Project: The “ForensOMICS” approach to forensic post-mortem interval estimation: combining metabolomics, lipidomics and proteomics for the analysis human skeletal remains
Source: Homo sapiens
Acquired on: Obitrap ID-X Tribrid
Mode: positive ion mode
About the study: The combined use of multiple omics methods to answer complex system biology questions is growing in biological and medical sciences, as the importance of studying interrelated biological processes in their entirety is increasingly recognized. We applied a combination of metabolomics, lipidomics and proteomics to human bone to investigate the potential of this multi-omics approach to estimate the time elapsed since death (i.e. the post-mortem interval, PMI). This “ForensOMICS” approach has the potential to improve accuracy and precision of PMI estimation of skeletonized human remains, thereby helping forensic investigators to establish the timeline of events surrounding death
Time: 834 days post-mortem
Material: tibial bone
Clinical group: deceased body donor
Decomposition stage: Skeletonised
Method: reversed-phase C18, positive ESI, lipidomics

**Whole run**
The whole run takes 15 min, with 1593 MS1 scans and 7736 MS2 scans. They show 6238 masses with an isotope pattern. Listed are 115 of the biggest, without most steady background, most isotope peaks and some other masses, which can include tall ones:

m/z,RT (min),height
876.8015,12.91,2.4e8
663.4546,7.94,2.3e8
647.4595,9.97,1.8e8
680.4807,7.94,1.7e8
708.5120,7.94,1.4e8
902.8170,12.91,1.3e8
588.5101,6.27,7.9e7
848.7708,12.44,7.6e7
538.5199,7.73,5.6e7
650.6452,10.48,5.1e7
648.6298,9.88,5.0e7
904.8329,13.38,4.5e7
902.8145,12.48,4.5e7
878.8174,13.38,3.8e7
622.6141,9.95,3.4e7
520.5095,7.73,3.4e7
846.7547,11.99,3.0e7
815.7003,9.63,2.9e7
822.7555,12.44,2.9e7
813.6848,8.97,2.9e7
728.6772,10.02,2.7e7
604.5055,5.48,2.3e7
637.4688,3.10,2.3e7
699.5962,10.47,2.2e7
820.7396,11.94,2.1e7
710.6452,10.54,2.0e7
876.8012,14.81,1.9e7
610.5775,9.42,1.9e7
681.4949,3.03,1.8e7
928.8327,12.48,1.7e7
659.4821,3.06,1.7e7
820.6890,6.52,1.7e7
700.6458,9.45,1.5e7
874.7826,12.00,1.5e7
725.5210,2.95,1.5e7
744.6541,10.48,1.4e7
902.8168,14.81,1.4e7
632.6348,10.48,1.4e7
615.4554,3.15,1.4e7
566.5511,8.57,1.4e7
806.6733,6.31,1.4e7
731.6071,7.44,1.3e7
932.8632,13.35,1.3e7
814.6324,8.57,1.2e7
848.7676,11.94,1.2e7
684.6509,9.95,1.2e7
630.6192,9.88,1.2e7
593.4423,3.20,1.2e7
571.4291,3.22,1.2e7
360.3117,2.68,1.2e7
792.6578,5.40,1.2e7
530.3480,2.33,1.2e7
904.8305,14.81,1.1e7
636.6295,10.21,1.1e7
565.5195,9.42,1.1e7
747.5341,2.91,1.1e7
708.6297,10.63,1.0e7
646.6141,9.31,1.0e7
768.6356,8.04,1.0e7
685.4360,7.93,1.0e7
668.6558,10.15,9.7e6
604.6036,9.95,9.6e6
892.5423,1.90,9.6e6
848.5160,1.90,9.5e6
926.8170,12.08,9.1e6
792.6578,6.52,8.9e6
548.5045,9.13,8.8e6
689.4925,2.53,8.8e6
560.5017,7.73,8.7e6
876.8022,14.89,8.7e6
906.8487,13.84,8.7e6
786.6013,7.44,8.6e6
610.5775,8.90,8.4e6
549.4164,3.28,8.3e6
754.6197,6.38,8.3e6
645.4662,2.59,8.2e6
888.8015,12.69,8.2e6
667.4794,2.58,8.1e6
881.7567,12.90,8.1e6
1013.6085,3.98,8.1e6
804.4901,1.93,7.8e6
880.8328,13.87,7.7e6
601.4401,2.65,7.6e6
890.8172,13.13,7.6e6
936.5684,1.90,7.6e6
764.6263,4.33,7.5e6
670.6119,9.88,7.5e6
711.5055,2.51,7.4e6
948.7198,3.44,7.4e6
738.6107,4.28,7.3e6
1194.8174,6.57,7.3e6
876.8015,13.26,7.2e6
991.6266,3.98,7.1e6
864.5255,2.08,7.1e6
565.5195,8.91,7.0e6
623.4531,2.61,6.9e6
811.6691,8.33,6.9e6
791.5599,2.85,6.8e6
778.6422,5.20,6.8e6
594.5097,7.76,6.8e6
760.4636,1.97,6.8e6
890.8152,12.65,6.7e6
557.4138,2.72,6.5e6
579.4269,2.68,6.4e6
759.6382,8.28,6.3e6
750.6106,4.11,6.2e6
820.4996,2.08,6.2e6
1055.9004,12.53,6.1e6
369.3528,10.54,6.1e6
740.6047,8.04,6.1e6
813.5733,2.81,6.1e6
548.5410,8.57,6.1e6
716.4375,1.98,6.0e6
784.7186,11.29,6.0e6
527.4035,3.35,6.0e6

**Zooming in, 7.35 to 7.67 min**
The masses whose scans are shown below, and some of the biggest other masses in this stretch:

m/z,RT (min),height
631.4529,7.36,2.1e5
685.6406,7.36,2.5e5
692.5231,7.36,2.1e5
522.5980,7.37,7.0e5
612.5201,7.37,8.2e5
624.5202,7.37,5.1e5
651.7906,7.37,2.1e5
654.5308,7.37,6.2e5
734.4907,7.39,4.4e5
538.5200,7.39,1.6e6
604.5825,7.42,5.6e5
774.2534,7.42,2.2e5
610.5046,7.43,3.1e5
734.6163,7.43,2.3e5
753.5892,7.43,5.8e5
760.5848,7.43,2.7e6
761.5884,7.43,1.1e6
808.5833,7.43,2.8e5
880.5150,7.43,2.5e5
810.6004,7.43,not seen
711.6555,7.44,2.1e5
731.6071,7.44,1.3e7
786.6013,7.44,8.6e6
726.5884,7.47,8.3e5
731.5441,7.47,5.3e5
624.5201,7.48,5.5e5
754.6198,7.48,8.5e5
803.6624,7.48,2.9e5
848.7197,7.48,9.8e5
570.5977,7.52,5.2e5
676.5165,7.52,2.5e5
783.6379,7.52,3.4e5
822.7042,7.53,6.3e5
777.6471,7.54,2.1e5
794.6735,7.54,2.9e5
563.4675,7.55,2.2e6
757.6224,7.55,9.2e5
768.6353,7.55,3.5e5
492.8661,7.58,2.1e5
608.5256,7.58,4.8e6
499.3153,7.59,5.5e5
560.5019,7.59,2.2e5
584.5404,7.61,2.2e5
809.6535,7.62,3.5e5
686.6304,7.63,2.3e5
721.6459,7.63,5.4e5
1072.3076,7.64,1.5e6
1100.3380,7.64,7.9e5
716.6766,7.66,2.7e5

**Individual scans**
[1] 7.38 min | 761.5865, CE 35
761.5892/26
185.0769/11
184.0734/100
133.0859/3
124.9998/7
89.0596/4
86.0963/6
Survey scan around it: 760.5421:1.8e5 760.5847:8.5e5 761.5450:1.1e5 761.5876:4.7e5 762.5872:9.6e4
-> Likely the lipid PC 34:1 (C42H82NO8P, [M+H]+). What was isolated is the M+1 isotope of that ion.

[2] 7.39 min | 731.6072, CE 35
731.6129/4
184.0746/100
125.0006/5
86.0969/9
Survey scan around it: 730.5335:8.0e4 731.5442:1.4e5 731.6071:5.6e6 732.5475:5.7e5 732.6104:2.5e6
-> Composition C41H84N2O6P+; not identified further. A better scan would help confirm this.
Fragment ions:
86.0969 C5H12N+
125.0006 C2H6O4P+
184.0746 C12H10NO+
731.6129 precursor

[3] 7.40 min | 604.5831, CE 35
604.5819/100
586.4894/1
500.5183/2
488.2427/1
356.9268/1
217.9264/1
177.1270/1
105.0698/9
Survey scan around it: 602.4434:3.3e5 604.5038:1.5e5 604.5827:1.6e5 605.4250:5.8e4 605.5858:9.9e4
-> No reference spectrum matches. Tentative formulas, best first: C43H74N+ 0.28. By mass alone: 105.0698 C8H9+.

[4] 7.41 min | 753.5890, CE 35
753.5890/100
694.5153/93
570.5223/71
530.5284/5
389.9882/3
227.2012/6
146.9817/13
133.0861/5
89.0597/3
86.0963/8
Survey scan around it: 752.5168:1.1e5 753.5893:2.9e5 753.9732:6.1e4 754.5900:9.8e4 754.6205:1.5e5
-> [M+Na]+ of SM 36:1;O2, C41H83N2O6P.
Fragment ions:
86.0963 C5H12N+
146.9817 C2H5NaO4P+
227.2012 C14H27O2+
694.5153 C38H74NNaO6P+ (loss of C3H9N)
753.5890 precursor

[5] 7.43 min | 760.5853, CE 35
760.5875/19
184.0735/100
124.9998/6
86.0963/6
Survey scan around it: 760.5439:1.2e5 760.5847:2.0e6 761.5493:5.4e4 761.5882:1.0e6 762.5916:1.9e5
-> Lipid: PC 34:1 (C42H82NO8P, [M+H]+). Sum composition; the individual chains are not resolved.
Fragment ions:
86.0963 C5H12N+
124.9998 C2H6O4P+
184.0735 C5H15NO4P+
760.5875 precursor

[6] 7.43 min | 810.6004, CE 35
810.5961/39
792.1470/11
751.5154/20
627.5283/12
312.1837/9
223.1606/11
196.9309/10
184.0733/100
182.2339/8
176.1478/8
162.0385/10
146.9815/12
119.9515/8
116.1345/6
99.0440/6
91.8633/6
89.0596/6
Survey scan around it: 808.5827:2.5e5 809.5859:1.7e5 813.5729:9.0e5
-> [M+H]+ of PC 38:4, C46H84NO8P.
Fragment ions:
99.0440 C5H7O2+
184.0733 C5H15NO4P+
810.5961 precursor

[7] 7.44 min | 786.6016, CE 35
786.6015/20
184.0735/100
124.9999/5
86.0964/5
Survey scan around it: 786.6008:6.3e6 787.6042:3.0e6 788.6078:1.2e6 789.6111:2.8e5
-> Composition C44H85NO8P+; not identified further. Likely class: Glycerophospholipids.
Fragment ions:
86.0964 C5H12N+
124.9999 C2H6O4P+
184.0735 C5H15NO4P+
786.6015 precursor

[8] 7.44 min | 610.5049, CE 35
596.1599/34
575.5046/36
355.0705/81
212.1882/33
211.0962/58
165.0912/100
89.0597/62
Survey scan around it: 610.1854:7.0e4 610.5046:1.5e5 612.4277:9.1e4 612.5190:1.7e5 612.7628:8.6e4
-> Ion formula probably C36H68NO6+.
Fragment ions:
165.0912 C10H13O2+
211.0962 C11H15O4+

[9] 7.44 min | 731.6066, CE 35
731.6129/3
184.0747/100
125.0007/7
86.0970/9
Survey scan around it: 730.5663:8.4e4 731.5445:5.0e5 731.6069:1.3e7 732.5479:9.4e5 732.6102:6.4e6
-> Appears at about the same time as scan 4, and together they fit one molecule, C41H83N2O6P, as [M+Na]+ there and [M+H]+ here. That would make the ion C41H84N2O6P+.
Fragment ions:
86.0970 C5H12N+
125.0007 C2H6O4P+
184.0747 C12H10NO+
731.6129 precursor

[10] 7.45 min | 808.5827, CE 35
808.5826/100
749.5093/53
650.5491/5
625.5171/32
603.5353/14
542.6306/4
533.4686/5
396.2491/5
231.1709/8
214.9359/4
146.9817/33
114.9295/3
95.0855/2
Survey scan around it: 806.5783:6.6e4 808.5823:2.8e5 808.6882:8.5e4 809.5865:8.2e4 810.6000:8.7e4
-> Ion formula probably C44H84NNaO8P+. Likely class: Glycerophospholipids.
Fragment ions:
95.0855 C7H11+
146.9817 C2H5NaO4P+
214.9359 C4HNaO7P+
231.1709 C14H24NaO+
603.5353 C39H71O4+
749.5093 C41H75NaO8P+ (loss of C3H9N)
808.5826 precursor

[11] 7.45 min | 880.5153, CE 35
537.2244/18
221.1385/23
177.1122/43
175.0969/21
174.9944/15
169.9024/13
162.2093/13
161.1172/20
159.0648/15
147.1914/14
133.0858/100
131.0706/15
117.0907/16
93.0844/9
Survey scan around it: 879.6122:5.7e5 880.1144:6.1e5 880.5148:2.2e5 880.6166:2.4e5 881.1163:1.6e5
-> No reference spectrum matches. No confident formula. By mass alone: 161.1172 C8H17O3+, 131.0706 C6H11O3+, 117.0907 C6H13O2+. The spectrum may be mixed.

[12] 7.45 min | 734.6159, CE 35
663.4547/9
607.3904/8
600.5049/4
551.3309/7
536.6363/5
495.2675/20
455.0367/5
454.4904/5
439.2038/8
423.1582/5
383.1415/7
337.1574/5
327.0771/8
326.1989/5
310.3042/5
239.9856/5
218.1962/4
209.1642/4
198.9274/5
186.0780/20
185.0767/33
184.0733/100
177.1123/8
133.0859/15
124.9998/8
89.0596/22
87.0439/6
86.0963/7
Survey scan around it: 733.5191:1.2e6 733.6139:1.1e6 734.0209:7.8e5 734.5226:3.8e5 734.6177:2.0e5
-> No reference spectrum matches. No confident formula. By mass alone: 89.0596 C4H9O2+, 87.0439 C4H7O2+, 86.0963 C5H12N+. The spectrum may be mixed.

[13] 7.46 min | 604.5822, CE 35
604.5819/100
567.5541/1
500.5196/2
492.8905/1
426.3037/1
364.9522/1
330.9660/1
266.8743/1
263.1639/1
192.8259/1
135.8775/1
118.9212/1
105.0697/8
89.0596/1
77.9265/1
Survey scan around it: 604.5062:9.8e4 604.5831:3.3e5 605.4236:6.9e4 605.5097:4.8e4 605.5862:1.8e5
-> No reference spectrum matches. Tentative formulas, best first: C43H74N+ 0.32. By mass alone: 105.0697 C8H9+, 89.0596 C4H9O2+.

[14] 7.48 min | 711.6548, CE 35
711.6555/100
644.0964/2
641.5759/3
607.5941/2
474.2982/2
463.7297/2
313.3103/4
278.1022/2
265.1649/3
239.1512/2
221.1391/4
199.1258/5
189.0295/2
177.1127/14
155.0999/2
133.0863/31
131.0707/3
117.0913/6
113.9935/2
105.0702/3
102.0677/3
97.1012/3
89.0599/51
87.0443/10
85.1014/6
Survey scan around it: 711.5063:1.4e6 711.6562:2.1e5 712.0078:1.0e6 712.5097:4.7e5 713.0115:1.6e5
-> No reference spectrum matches. No confident formula. By mass alone: 131.0707 C6H11O3+, 117.0913 C6H13O2+, 105.0702 C8H9+, 97.1012 C7H13+, 89.0599 C4H9O2+, 87.0443 C4H7O2+, 85.1014 C6H13+. The spectrum may be mixed.

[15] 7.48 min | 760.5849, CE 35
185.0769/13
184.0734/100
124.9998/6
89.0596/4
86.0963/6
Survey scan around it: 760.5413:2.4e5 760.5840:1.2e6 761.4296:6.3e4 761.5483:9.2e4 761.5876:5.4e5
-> Fragments are those of a phosphatidylcholine. Mass fits PC 34:1, C42H82NO8P, as [M+H]+.
Fragment ions:
86.0963 C5H12N+
124.9998 C2H6O4P+
184.0734 C5H15NO4P+

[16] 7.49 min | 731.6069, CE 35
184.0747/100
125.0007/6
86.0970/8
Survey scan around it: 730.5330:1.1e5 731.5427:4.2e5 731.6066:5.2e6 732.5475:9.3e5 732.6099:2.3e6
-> Elutes with scan 4, and together they fit one molecule, C41H83N2O6P, as [M+Na]+ there and [M+H]+ here. That would make the ion C41H84N2O6P+.
Fragment ions:
86.0970 C5H12N+
125.0007 C2H6O4P+
184.0747 C12H10NO+

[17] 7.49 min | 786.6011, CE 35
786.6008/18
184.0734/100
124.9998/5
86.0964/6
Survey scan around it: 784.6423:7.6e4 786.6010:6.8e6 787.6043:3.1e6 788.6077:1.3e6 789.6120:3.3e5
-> Composition C44H85NO8P+; not identified further.
Fragment ions:
86.0964 C5H12N+
124.9998 C2H6O4P+
184.0734 C5H15NO4P+
786.6008 precursor

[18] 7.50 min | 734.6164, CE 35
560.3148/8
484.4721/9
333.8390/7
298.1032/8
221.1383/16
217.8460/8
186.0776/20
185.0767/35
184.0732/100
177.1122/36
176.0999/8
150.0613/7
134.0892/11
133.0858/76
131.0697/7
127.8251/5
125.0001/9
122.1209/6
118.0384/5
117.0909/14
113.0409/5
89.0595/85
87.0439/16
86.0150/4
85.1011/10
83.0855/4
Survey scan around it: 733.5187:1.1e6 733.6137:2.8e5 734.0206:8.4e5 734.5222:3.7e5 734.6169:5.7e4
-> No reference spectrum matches. No confident formula. By mass alone: 117.0909 C6H13O2+, 89.0595 C4H9O2+, 87.0439 C4H7O2+, 85.1011 C6H13+. The spectrum may be mixed.

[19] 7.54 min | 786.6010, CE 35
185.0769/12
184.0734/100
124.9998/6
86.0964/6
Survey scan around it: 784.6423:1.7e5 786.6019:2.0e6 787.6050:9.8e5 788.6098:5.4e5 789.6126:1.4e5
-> Composition C44H85NO8P+; not identified further.
Fragment ions:
86.0964 C5H12N+
124.9998 C2H6O4P+
184.0734 C5H15NO4P+

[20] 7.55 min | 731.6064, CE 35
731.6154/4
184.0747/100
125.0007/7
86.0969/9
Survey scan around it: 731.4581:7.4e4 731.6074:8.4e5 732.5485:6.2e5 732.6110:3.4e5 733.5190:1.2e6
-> Elutes with scan 4, and together they fit one molecule, C41H83N2O6P, as [M+Na]+ there and [M+H]+ here. sphingomyelin; SM 36:1;O2; C41H83N2O6P; [M+H]+.
Fragment ions:
86.0969 C5H12N+
125.0007 C2H6O4P+
184.0747 C12H10NO+

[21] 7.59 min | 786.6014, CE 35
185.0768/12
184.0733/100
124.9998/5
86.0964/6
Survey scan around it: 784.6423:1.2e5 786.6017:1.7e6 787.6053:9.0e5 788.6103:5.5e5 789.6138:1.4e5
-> Composition C44H85NO8P+; not identified further.
Fragment ions:
86.0964 C5H12N+
124.9998 C2H6O4P+
184.0733 C5H15NO4P+

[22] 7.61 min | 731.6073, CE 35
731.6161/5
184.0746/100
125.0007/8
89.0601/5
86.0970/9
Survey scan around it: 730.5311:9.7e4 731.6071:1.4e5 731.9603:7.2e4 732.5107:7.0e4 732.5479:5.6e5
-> Elutes with scan 4, and the two masses fit one molecule, C41H83N2O6P, as [M+Na]+ there and [M+H]+ here. sphingomyelin; SM 36:1;O2; C41H83N2O6P; [M+H]+.
Fragment ions:
86.0970 C5H12N+
125.0007 C2H6O4P+

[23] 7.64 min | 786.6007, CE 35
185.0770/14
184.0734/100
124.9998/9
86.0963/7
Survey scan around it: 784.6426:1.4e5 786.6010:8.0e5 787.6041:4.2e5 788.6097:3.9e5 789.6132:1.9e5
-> Lipid: PC 36:2 (C44H84NO8P, [M+H]+).
Fragment ions:
86.0963 C5H12N+
124.9998 C2H6O4P+
184.0734 C5H15NO4P+

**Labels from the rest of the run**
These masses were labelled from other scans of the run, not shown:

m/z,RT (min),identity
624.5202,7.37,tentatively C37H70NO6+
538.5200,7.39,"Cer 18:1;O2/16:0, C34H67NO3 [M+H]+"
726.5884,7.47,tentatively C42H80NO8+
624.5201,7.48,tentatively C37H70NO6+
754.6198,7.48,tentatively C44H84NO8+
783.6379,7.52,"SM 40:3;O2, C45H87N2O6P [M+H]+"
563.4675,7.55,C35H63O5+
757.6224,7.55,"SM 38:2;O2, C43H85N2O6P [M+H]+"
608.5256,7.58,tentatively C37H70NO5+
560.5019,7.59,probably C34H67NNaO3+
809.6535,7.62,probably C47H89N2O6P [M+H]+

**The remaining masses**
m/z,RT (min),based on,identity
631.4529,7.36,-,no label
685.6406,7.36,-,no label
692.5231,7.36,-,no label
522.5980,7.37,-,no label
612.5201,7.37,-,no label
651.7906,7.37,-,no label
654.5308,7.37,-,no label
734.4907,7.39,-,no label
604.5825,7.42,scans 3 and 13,no label
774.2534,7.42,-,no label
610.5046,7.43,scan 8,tentatively C36H68NO6+
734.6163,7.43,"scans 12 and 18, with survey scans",probably an isotope peak of 731.6071
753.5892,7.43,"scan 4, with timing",probably [M+Na]+ of the molecule that gives 731.6071 (SM 36:1;O2)
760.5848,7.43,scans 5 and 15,"PC 34:1, C42H82NO8P [M+H]+"
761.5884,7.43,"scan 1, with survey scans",probably an isotope peak of 760.5848
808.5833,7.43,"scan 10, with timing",probably [M+Na]+ of the molecule that gives 786.6013 (PC 36:2)
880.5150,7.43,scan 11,no label
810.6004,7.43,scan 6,"PC 38:4, C46H84NO8P [M+H]+ (not in the survey scan, so doubtful)"
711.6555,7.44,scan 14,no label
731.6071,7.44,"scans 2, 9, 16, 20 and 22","SM 36:1;O2, C41H83N2O6P [M+H]+"
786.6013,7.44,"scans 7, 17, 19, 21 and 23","PC 36:2, C44H84NO8P [M+H]+"
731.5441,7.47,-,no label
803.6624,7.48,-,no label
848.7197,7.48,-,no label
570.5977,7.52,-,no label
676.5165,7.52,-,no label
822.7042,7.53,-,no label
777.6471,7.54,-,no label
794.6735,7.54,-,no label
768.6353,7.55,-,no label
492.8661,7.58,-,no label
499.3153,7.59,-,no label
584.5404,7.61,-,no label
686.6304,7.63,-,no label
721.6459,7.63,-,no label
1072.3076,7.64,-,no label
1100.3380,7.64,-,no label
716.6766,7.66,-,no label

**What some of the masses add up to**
- At 7.44 min, 2 masses probably come from one molecule, SM 36:1;O2 (C41H83N2O6P): 731.6071 [M+H]+ and 753.5892 [M+Na]+.
- At 7.44 min, 2 masses probably come from one molecule, PC 36:2 (C44H84NO8P): 786.6013 [M+H]+ and 808.5833 [M+Na]+.